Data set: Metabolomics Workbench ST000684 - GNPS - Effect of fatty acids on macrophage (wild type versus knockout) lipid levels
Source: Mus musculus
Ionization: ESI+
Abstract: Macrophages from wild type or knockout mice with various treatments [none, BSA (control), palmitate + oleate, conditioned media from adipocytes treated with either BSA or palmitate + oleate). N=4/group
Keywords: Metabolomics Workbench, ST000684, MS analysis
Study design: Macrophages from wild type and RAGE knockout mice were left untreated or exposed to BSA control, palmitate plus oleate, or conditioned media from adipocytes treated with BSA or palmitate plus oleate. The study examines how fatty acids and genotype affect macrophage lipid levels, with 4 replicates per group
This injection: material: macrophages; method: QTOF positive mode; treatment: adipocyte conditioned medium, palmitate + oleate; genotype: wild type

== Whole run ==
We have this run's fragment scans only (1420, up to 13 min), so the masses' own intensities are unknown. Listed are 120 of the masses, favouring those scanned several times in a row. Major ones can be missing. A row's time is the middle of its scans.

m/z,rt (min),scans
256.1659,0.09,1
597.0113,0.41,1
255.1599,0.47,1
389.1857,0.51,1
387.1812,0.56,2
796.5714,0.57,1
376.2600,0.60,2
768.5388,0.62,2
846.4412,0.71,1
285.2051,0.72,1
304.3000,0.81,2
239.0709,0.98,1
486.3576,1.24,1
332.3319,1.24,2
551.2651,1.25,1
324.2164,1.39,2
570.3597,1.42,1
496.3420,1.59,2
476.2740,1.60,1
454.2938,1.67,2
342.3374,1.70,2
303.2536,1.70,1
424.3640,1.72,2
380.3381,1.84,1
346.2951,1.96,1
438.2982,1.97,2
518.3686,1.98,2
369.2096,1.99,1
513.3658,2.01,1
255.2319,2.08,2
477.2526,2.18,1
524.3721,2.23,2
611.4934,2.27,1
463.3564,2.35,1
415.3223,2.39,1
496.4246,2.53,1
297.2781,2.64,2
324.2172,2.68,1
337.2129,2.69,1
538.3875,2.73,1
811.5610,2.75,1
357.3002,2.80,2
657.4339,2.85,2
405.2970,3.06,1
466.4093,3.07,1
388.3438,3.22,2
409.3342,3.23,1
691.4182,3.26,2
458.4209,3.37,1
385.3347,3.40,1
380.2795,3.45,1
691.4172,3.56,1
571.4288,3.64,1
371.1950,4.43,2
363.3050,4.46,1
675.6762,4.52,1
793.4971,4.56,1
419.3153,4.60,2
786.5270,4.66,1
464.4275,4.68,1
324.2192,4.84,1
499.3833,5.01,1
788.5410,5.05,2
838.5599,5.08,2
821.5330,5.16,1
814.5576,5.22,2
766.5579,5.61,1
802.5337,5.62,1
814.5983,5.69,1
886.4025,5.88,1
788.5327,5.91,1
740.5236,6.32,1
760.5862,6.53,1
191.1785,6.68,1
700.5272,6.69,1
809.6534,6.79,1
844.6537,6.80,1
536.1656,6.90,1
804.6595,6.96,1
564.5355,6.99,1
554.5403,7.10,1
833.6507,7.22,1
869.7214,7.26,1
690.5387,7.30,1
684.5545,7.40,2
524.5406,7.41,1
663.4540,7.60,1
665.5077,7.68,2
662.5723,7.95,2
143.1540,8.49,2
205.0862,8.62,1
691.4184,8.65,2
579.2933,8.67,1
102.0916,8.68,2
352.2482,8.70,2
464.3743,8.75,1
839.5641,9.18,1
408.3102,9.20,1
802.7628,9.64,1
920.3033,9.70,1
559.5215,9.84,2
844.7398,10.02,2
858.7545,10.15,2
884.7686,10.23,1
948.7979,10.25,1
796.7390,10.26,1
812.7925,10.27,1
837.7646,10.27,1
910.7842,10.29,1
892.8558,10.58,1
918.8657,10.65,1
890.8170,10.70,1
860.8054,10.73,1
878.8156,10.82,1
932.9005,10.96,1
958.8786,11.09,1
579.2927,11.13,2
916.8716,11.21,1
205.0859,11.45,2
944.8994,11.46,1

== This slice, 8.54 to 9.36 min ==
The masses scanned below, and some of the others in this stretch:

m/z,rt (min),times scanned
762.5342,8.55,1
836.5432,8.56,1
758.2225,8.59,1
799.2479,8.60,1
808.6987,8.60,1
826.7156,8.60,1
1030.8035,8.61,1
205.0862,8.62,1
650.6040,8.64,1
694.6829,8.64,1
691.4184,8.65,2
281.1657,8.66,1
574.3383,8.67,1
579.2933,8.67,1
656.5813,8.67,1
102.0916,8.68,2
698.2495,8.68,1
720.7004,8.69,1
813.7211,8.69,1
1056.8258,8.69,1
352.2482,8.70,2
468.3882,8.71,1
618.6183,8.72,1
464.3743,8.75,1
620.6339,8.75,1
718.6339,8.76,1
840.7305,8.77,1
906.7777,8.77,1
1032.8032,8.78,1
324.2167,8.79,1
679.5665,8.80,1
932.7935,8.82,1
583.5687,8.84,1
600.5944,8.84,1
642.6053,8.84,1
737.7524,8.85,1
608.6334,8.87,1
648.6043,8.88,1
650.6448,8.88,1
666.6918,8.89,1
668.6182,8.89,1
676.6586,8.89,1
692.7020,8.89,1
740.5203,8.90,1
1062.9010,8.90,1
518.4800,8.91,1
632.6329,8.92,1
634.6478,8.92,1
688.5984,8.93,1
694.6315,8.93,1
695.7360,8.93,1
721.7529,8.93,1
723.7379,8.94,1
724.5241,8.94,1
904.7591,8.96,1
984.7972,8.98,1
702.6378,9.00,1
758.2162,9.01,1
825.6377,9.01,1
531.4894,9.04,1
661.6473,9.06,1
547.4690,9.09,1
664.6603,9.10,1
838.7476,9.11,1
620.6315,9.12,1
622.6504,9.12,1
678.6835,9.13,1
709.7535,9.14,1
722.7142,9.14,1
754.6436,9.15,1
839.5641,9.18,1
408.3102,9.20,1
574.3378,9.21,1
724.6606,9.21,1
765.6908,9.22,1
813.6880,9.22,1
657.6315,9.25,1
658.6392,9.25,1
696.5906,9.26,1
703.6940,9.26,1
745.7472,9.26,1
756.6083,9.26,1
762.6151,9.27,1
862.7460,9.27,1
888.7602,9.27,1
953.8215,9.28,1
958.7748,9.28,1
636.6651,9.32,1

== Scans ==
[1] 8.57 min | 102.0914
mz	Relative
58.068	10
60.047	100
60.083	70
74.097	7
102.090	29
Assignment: Tentative composition C5H12NO+.

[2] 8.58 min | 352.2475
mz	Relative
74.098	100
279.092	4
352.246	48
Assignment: Ion formula C20H34NO4+; adduct and structure open. This scan alone may not settle the call.

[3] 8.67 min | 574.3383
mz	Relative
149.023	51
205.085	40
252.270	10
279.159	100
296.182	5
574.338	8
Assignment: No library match. Candidate ion formulas, none certain: C32H48NO8+, score 0.34.

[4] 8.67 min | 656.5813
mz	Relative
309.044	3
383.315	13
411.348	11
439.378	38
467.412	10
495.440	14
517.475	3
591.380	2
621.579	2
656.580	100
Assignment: Level 3: TG 36:0 | C39H74O6 | [M+NH4]+.
Peak assignments:
383.315 = C23H43O4+
411.348 = C25H47O4+
439.378 = C27H51O4+
467.412 = C29H55O4+
495.440 = C31H59O4+
656.580 = precursor

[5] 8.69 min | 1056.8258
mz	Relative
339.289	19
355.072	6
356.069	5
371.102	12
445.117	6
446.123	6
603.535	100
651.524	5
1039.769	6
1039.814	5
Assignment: Tentative composition C60H115NO11P+.
Structure candidates for C60H111O11P [M+NH4]+, most likely first:
CCCCCCCCC=CCCCCCCCC(=O)OCC(O)COP(=O)(O)OCC(COC(=O)CCCCCCCC=CCCCCCCCC)OC(=O)CCCCCCCC=CCCCCCCCC, p=0.09
CCCCCCCCC=CCCCCCCCC(=O)OCC(COP(=O)(O)OCC(CO)OC(=O)CCCCCCCC=CCCCCCCCC)OC(=O)CCCCCCCC=CCCCCCCCC, p=0.06
not listed, p=0.85
Peak assignments:
339.289 = C21H39O3+
355.072 = C19H16O5P+
371.102 = C20H20O5P+
603.535 = C39H71O4+

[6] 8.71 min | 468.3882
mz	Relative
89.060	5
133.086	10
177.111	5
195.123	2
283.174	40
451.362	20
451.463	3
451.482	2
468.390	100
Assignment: Tentatively Hexaethylene glycol monododecyl ether, CCCCCCCCCCCCOCCOCCOCCOCCOCCOCCO or a related isomer (C24H50O7, [M+NH4]+).
Structure candidates for C24H50O7 [M+NH4]+, most likely first:
Hexaethylene glycol monododecyl ether, CCCCCCCCCCCCOCCOCCOCCOCCOCCOCCO, p=0.27
CCCCCCCCCCC(C)OCCOCCOCCOCCOCCOCCO (in silico), p=0.04
CCCCCCCC(CCCC)OCCOCCOCCOCCOCCOCCO, p=0.03
not listed, p=0.66
Peak assignments:
195.123 = C8H19O5+
283.174 = C12H27O7+
451.362 = C24H51O7+ (loss of NH3)
468.390 = precursor

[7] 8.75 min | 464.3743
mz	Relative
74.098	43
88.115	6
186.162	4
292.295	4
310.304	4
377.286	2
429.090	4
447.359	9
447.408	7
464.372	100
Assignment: Tentative composition C28H50NO4+. This scan alone may not settle the call.

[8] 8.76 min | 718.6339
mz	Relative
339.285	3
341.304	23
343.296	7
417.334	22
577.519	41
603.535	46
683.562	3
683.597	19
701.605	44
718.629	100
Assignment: diacylglycerol; DG 18:0_24:4; C45H80O5; [M+NH4]+. Double-bond positions are not determined.
Peak assignments:
341.304 = C21H41O3+
417.334 = C27H45O3+
577.519 = C37H69O4+
603.535 = C39H71O4+
683.597 = C45H79O4+ (loss of H2O + NH3)
701.605 = C45H81O5+ (loss of NH3)
718.629 = precursor

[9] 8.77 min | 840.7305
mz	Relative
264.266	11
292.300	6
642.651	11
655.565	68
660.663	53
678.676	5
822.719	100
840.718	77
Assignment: Likely formula C50H97NO8 ([M+H]+, ion C50H98NO8+).
Peak assignments:
292.300 = C20H38N+
642.651 = C44H84NO+
660.663 = C44H86NO2+
678.676 = C44H88NO3+
822.719 = C50H96NO7+ (loss of H2O)
840.718 = precursor

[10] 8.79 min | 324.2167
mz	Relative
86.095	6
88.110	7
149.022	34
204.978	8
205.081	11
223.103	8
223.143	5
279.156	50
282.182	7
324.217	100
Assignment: Tentative composition C18H30NO4+. This scan alone may not settle the call.

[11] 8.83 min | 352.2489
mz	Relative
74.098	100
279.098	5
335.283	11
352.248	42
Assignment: Ion formula C20H34NO4+; adduct and structure open. This scan alone may not settle the call.

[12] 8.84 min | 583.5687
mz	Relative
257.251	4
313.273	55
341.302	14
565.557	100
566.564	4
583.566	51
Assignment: Ion formula C37H75O4+; adduct and structure open.
Peak assignments:
313.273 = C19H37O3+
565.557 = C37H73O3+ (loss of H2O)
583.566 = precursor

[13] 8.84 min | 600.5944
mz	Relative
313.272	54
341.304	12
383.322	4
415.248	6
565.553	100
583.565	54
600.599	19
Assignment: Likely formula C37H74O4 ([M+NH4]+, ion C37H78NO4+). Likely class: Glycerolipids.
Peak assignments:
313.272 = C19H37O3+
565.553 = C37H73O3+ (loss of H2O + NH3)
583.565 = C37H75O4+ (loss of NH3)
600.599 = precursor

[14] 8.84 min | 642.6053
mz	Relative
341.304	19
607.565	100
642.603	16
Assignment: Tentative composition C39H80NO5+.
Peak assignments:
341.304 = C21H41O3+
607.565 = C39H75O4+ (loss of H2O + NH3)
642.603 = precursor

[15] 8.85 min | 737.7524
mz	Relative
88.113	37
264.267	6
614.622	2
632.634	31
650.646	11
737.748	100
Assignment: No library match. Candidate ion formulas, none certain: C47H97N2O3+, score 0.14. By mass alone: 88.113 C5H14N+.

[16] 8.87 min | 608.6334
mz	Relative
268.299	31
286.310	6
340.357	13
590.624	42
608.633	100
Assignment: Ion formula C40H82NO2+; adduct and structure open. Likely class: Fatty Acyls.
Peak assignments:
268.299 = C18H38N+
286.310 = C18H40NO+
340.357 = C22H46NO+
590.624 = C40H80NO+ (loss of H2O)
608.633 = precursor

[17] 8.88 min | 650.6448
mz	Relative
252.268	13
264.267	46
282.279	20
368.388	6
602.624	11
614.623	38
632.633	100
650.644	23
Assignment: Level 3: Cer 18:1;O2/24:0 | C42H83NO3 | [M+H]+. Double-bond positions are not determined.
Peak assignments:
252.268 = C17H34N+
264.267 = C18H34N+
282.279 = C18H36NO+
368.388 = C24H50NO+
602.624 = C41H80NO+ (loss of CH4O2)
614.623 = C42H80NO+ (loss of 2 H2O)
632.633 = C42H82NO2+ (loss of H2O)
650.644 = precursor

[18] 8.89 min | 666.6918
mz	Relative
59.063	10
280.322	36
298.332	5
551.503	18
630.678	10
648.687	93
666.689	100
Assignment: Likely inorganic or metal-containing ion.

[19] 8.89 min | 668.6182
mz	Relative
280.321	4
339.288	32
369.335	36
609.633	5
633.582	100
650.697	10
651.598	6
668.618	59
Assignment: [M+NH4]+ of DG 18:1_20:0, C41H78O5 (rule-based lipid annotation). Double-bond positions are not determined.
Peak assignments:
339.288 = C21H39O3+
369.335 = C23H45O3+
633.582 = C41H77O4+ (loss of H2O + NH3)
668.618 = precursor

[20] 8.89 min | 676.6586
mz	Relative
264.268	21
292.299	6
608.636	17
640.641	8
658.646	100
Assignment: Tentatively the lipid Cer 44:2;O2 (C44H85NO3, [M+H]+).
Peak assignments:
264.268 = C18H34N+
292.299 = C20H38N+
608.636 = C40H82NO2+ (loss of C4H4O)
640.641 = C44H82NO+ (loss of 2 H2O)
658.646 = C44H84NO2+ (loss of H2O)

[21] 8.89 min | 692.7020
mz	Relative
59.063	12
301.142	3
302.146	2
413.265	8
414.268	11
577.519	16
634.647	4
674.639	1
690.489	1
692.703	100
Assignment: Tentative composition C44H90N3O2+. Another ion of the same compound would help confirm this.

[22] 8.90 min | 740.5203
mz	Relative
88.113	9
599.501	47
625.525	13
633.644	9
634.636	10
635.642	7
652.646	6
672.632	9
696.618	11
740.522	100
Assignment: PE 36:4, C41H74NO8P, [M+H]+; phosphatidylethanolamine by its class-specific fragments. Only the total of carbons and double bonds is known.
Peak assignments:
88.113 = C5H14N+
599.501 = C39H67O4+
740.522 = precursor

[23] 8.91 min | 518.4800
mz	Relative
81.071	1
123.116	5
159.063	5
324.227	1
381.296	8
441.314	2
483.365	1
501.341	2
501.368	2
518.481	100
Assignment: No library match. No formula scored well. By mass alone: 123.116 C9H15+, 81.071 C6H9+.

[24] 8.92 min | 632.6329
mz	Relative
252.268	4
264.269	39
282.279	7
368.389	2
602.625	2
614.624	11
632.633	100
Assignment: Elutes with scan 17, and together they fit one molecule, C42H83NO3, as [M+H]+ there and [M+H-H2O]+ here. The ion is then C42H82NO2+.
Peak assignments:
252.268 = C17H34N+
264.269 = C18H34N+
282.279 = C18H36NO+
368.389 = C24H50NO+
602.625 = C41H80NO+ (loss of CH2O)
614.624 = C42H80NO+ (loss of H2O)
632.633 = precursor

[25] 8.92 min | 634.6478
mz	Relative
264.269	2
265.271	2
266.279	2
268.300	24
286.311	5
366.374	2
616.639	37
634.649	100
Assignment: Ion formula C42H84NO2+; adduct and structure open.
Peak assignments:
264.269 = C18H34N+
268.300 = C18H38N+
286.311 = C18H40NO+
366.374 = C24H48NO+
616.639 = C42H82NO+ (loss of H2O)
634.649 = precursor

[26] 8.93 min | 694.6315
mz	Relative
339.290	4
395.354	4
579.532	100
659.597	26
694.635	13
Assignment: Likely formula C43H80O5 ([M+NH4]+, ion C43H84NO5+).
Peak assignments:
339.290 = C21H39O3+
395.354 = C25H47O3+
579.532 = C37H71O4+
659.597 = C43H79O4+ (loss of H2O + NH3)
694.635 = precursor

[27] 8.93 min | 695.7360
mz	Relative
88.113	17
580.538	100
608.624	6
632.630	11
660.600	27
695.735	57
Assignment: Likely inorganic or metal-containing ion.

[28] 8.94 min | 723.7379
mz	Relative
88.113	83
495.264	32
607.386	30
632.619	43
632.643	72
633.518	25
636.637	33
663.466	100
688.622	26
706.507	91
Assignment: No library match. No formula scored well. By mass alone: 88.113 C5H14N+.

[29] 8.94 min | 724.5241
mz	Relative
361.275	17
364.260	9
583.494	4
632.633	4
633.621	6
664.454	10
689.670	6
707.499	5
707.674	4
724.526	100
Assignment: Tentative composition C41H75NO7P+.

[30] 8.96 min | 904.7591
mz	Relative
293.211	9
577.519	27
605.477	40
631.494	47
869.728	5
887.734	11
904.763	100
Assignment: C55H98O8, [M+NH4]+: TG 52:4;O2 or an isomer (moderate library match).
Peak assignments:
293.211 = C18H29O3+
577.519 = C37H69O4+
605.477 = C37H65O6+
631.494 = C39H67O6+
887.734 = C55H99O8+ (loss of NH3)
904.763 = precursor

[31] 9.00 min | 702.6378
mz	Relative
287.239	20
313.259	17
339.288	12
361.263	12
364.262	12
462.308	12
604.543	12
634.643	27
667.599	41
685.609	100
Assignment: Tentative composition C45H84NO4+.
Peak assignments:
339.288 = C21H39O3+
361.263 = C22H35NO3+•
604.543 = C42H70NO+
667.599 = C45H79O3+ (loss of H2O + NH3)
685.609 = C45H81O4+ (loss of NH3)

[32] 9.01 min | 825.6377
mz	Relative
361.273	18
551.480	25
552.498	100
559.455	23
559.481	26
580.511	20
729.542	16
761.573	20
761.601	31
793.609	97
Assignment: Tentative composition C50H90KO6+. Another ion of the same compound would help confirm this.

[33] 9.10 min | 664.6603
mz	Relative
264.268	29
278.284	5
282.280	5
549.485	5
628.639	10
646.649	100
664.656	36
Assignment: Likely formula C43H85NO3 ([M+H]+, ion C43H86NO3+).
Peak assignments:
264.268 = C18H34N+
278.284 = C19H36N+
282.280 = C18H36NO+
628.639 = C43H82NO+ (loss of 2 H2O)
646.649 = C43H84NO2+ (loss of H2O)
664.656 = precursor

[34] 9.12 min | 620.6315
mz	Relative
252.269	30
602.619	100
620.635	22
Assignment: Tentative composition C41H82NO2+. This scan alone may not settle the call.
Peak assignments:
252.269 = C17H34N+
602.619 = C41H80NO+ (loss of H2O)
620.635 = precursor

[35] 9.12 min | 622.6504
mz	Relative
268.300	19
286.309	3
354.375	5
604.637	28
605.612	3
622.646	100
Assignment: Likely formula C41H83NO2 ([M+H]+, ion C41H84NO2+). Likely class: Fatty Acyls.
Structure candidates for C41H83NO2 [M+H]+, most likely first:
CCCCCCCCCCCCCCCCCCCCCCC(=O)NC(C)C(O)CCCCCCCCCCCCCCC (in silico), p=0.19
not listed, p=0.81
Peak assignments:
268.300 = C18H38N+
286.309 = C18H40NO+
604.637 = C41H82NO+ (loss of H2O)
622.646 = precursor

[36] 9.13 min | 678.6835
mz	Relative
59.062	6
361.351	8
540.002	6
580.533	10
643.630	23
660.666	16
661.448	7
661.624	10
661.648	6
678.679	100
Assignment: Likely inorganic or metal-containing ion.

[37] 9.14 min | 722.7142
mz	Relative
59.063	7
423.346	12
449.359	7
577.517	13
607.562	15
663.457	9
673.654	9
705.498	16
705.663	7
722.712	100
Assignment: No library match. No formula scored well.

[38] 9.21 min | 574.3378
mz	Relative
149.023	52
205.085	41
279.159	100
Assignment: Tentatively Dibutyl phthalate, CCCCOC(=O)c1ccccc1C(=O)OCCCC or a related isomer (C16H22O4, [2M+NH4]+). Another ion of the same compound would help confirm this.
Peak assignments:
149.023 = C8H5O3+
205.085 = C12H13O3+
279.159 = C16H23O4+

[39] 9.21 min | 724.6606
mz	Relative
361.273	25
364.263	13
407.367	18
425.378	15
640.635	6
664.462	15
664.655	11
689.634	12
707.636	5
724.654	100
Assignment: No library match. Candidate ion formulas, none certain: C48H86NO3+, score 0.85. Under C48H86NO3+: assigned ions: 707.636 C48H83O3+, 640.635 C44H82NO+, 425.378 C30H49O+, 407.367 C30H47+, 364.263 C25H34NO+, 361.273 C23H37O3+. Precursor loses NH3 to 707.636.

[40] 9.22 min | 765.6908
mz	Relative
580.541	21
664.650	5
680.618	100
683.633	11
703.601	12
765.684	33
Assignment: Tentative composition C50H89N2O3+. Another ion of the same compound would help confirm this.
Peak assignments:
580.541 = C40H70NO+
680.618 = C45H80N2O2+•
683.633 = C46H83O3+ (loss of C4H6N2)
765.684 = precursor

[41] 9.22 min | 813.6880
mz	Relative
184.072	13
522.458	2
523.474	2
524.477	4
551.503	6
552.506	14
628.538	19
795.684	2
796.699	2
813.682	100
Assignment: Level 3: SM 42:2;O2 | C47H93N2O6P | [M+H]+.

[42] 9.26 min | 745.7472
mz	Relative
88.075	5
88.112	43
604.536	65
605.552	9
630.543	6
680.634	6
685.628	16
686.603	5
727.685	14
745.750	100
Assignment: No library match. No formula scored well. By mass alone: 88.112 C5H14N+, 88.075 C4H10NO+.

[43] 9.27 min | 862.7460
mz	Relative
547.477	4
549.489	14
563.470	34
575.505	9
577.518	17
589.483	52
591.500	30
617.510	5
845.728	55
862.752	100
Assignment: Ion formula C53H100NO7+; adduct and structure open.
Peak assignments:
549.489 = C35H65O4+
563.470 = C35H63O5+
575.505 = C37H67O4+
577.518 = C37H69O4+
589.483 = C37H65O5+
591.500 = C37H67O5+
617.510 = C39H69O5+
862.752 = precursor

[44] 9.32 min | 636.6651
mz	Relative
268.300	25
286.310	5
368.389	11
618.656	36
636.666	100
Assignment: Tentatively N-[(2S,3R)-3-hydroxyoctadecan-2-yl]tetracosanamide, CCCCCCCCCCCCCCCCCCCCCCCC(=O)NC(C)C(O)CCCCCCCCCCCCCCC or a related isomer (C42H85NO2, [M+H]+).
Peak assignments:
268.300 = C18H38N+
286.310 = C18H40NO+
368.389 = C24H50NO+
618.656 = C42H84NO+ (loss of H2O)
636.666 = precursor

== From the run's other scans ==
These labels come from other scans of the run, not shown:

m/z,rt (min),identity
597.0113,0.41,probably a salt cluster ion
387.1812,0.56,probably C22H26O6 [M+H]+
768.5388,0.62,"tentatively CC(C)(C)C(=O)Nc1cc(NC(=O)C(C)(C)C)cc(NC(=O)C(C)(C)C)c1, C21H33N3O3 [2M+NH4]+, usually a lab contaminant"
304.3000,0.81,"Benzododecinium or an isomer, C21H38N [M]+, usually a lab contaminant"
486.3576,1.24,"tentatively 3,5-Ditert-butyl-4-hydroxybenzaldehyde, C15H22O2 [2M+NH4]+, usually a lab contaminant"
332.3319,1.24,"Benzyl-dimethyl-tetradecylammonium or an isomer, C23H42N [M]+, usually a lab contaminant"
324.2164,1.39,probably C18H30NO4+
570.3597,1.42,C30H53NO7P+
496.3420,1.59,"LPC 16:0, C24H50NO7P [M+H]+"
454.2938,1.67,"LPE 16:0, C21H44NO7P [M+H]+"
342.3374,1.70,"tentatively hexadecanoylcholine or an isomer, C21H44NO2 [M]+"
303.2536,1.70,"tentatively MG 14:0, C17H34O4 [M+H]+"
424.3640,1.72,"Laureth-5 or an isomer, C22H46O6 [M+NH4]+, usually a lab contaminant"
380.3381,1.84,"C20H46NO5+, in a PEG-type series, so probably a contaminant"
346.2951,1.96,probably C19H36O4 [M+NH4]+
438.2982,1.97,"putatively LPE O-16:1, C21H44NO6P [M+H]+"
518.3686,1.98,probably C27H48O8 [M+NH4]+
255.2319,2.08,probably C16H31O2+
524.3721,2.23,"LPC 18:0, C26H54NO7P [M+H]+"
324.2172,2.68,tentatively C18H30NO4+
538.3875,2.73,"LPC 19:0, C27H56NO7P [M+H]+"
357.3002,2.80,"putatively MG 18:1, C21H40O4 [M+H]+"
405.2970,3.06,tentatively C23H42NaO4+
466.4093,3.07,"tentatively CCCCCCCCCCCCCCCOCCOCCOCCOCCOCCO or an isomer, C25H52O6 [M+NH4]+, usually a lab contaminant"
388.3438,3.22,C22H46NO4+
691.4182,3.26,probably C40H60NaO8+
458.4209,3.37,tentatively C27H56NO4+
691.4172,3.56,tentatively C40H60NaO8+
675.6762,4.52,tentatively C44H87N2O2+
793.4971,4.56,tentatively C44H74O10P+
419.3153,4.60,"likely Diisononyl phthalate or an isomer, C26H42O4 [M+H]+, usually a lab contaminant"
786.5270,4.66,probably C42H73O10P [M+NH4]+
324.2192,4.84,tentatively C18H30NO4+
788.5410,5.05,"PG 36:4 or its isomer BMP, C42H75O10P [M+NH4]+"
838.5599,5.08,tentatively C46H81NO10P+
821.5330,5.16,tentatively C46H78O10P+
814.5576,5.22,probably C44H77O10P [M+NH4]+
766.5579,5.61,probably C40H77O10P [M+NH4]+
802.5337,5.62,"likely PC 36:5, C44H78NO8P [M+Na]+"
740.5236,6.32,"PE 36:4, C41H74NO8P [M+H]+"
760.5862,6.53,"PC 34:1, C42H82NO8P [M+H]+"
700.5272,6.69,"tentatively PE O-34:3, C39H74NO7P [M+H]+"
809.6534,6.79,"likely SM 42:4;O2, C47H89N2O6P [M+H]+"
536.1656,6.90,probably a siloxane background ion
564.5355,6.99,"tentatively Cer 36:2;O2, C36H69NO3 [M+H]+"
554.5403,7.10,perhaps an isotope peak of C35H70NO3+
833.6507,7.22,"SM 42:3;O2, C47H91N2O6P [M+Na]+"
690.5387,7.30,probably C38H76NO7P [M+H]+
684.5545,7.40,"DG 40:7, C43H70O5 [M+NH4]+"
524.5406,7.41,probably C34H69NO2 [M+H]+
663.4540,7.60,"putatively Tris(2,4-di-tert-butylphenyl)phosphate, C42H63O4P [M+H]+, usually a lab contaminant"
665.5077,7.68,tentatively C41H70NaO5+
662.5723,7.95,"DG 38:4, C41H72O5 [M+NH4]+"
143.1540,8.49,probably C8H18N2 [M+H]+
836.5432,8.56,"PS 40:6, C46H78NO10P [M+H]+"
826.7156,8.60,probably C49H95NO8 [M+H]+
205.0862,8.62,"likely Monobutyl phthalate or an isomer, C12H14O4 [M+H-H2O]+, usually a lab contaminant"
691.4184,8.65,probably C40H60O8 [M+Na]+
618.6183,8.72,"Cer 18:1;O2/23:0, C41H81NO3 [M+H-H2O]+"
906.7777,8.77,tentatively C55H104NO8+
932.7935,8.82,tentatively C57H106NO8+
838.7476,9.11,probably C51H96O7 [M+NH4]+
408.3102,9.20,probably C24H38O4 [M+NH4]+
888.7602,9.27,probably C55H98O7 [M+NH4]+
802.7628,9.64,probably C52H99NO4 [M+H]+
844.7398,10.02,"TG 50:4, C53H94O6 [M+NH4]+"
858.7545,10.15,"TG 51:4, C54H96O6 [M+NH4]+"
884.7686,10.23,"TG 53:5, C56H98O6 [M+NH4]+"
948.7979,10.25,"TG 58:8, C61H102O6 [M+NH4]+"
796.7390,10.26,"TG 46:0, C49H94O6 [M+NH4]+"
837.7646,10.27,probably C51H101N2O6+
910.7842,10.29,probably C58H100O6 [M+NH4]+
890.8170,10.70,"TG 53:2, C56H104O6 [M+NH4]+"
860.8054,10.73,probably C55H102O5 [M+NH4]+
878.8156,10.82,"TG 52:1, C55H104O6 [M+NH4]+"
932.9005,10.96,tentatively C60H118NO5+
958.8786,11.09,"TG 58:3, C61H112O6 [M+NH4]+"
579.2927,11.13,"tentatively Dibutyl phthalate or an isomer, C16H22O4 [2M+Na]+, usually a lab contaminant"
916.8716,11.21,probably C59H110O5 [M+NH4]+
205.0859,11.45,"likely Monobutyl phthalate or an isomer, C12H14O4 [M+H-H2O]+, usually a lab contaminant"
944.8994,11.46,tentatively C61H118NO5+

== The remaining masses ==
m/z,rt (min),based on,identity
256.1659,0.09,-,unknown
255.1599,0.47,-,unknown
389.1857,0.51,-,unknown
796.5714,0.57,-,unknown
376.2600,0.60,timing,"probably [M+H]+ of the molecule that gives 768.5388 (C21H33N3O3), usually a lab contaminant"
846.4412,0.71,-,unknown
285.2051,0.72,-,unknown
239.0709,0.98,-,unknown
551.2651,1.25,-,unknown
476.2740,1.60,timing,probably [M+Na]+ of the molecule that gives 454.2938 (LPE 16:0)
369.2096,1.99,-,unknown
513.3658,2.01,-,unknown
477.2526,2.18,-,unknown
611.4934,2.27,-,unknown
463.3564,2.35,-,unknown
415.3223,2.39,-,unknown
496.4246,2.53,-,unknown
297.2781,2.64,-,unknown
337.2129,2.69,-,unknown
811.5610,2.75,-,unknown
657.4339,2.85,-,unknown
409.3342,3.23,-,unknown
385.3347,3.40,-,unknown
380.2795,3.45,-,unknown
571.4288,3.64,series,"probably a PEG-type polymer or detergent, in a series with steps of C2H4O"
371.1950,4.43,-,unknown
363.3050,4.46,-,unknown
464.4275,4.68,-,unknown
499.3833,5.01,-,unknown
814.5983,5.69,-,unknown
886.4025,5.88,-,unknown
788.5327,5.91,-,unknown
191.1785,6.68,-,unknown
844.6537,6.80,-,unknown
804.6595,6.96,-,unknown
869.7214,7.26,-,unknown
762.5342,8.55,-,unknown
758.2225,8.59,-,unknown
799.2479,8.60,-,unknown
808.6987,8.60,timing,probably [M+H-H2O]+ of the molecule that gives 826.7156 (C49H95NO8)
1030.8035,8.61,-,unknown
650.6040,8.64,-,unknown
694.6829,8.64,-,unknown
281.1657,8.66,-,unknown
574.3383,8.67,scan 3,unknown
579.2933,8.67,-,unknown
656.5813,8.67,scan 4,"TG 36:0, C39H74O6 [M+NH4]+"
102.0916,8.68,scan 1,tentatively C5H12NO+
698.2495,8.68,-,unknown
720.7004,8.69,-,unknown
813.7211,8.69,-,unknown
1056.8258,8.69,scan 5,tentatively C60H115NO11P+
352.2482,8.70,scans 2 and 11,probably C20H34NO4+
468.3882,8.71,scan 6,"tentatively Hexaethylene glycol monododecyl ether or an isomer, C24H50O7 [M+NH4]+, usually a lab contaminant"
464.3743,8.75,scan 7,tentatively C28H50NO4+
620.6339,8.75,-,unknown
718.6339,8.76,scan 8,"DG 18:0_24:4, C45H80O5 [M+NH4]+"
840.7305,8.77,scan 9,probably C50H97NO8 [M+H]+
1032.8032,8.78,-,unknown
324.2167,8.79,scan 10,tentatively C18H30NO4+
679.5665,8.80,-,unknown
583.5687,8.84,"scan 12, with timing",probably [M+H]+ of the molecule that gives 600.5944 (C37H74O4)
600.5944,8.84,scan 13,probably C37H74O4 [M+NH4]+
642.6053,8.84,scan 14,tentatively C39H80NO5+
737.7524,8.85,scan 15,unknown
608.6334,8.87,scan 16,C40H82NO2+
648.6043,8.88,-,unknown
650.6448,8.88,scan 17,"Cer 18:1;O2/24:0, C42H83NO3 [M+H]+"
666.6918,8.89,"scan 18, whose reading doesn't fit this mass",unknown
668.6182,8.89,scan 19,"DG 18:1_20:0, C41H78O5 [M+NH4]+"
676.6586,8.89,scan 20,"tentatively Cer 44:2;O2, C44H85NO3 [M+H]+"
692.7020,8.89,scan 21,tentatively C44H90N3O2+
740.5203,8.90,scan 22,"PE 36:4, C41H74NO8P [M+H]+"
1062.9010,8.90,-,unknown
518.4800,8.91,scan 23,unknown
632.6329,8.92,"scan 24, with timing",probably [M+H-H2O]+ of the molecule that gives 650.6448 (Cer 18:1;O2/24:0)
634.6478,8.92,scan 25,C42H84NO2+
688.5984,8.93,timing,probably [M+K]+ of the molecule that gives 650.6448 (Cer 18:1;O2/24:0)
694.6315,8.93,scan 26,probably C43H80O5 [M+NH4]+
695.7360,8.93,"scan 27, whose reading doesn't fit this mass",unknown
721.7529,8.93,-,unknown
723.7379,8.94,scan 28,unknown
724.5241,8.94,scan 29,tentatively C41H75NO7P+
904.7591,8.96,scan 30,"tentatively TG 52:4;O2 or an isomer, C55H98O8 [M+NH4]+"
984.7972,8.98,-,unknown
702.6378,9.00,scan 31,tentatively C45H84NO4+
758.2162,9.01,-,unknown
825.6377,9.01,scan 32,tentatively C50H90KO6+
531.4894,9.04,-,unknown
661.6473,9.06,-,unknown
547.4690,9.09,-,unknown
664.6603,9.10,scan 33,probably C43H85NO3 [M+H]+
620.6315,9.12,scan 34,tentatively C41H82NO2+
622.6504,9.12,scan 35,probably C41H83NO2 [M+H]+
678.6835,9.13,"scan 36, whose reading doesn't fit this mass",unknown
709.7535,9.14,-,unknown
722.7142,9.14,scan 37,unknown
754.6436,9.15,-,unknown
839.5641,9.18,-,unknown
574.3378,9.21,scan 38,"tentatively Dibutyl phthalate or an isomer, C16H22O4 [2M+NH4]+, usually a lab contaminant"
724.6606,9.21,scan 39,unknown
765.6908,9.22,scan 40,tentatively C50H89N2O3+
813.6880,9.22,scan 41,"SM 42:2;O2, C47H93N2O6P [M+H]+"
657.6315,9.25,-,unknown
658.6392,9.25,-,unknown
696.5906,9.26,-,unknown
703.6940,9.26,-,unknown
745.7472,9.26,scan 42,unknown
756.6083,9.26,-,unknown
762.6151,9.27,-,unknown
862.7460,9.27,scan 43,C53H100NO7+
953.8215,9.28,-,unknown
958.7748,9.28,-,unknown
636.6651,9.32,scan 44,"tentatively N-[(2S,3R)-3-hydroxyoctadecan-2-yl]tetracosanamide or an isomer, C42H85NO2 [M+H]+"
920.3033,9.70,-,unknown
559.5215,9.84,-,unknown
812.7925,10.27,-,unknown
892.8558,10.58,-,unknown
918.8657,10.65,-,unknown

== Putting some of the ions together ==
- At 0.62 min, 2 masses probably come from one molecule, tentatively CC(C)(C)C(=O)Nc1cc(NC(=O)C(C)(C)C)cc(NC(=O)C(C)(C)C)c1 (C21H33N3O3), usually a lab contaminant: 768.5388 [2M+NH4]+ and 376.2600 [M+H]+.
- At 1.67 min, 2 masses probably come from one molecule, LPE 16:0 (C21H44NO7P): 454.2938 [M+H]+ and 476.2740 [M+Na]+.
- At 8.60 min, 2 masses probably come from one molecule, C49H95NO8: 826.7156 [M+H]+ and 808.6987 [M+H-H2O]+.
- At 8.84 min, 2 masses probably come from one molecule, C37H74O4: 600.5944 [M+NH4]+ and 583.5687 [M+H]+.
- At 8.88 min, 3 masses probably come from one molecule, Cer 18:1;O2/24:0 (C42H83NO3): 650.6448 [M+H]+, 688.5984 [M+K]+ and 632.6329 [M+H-H2O]+.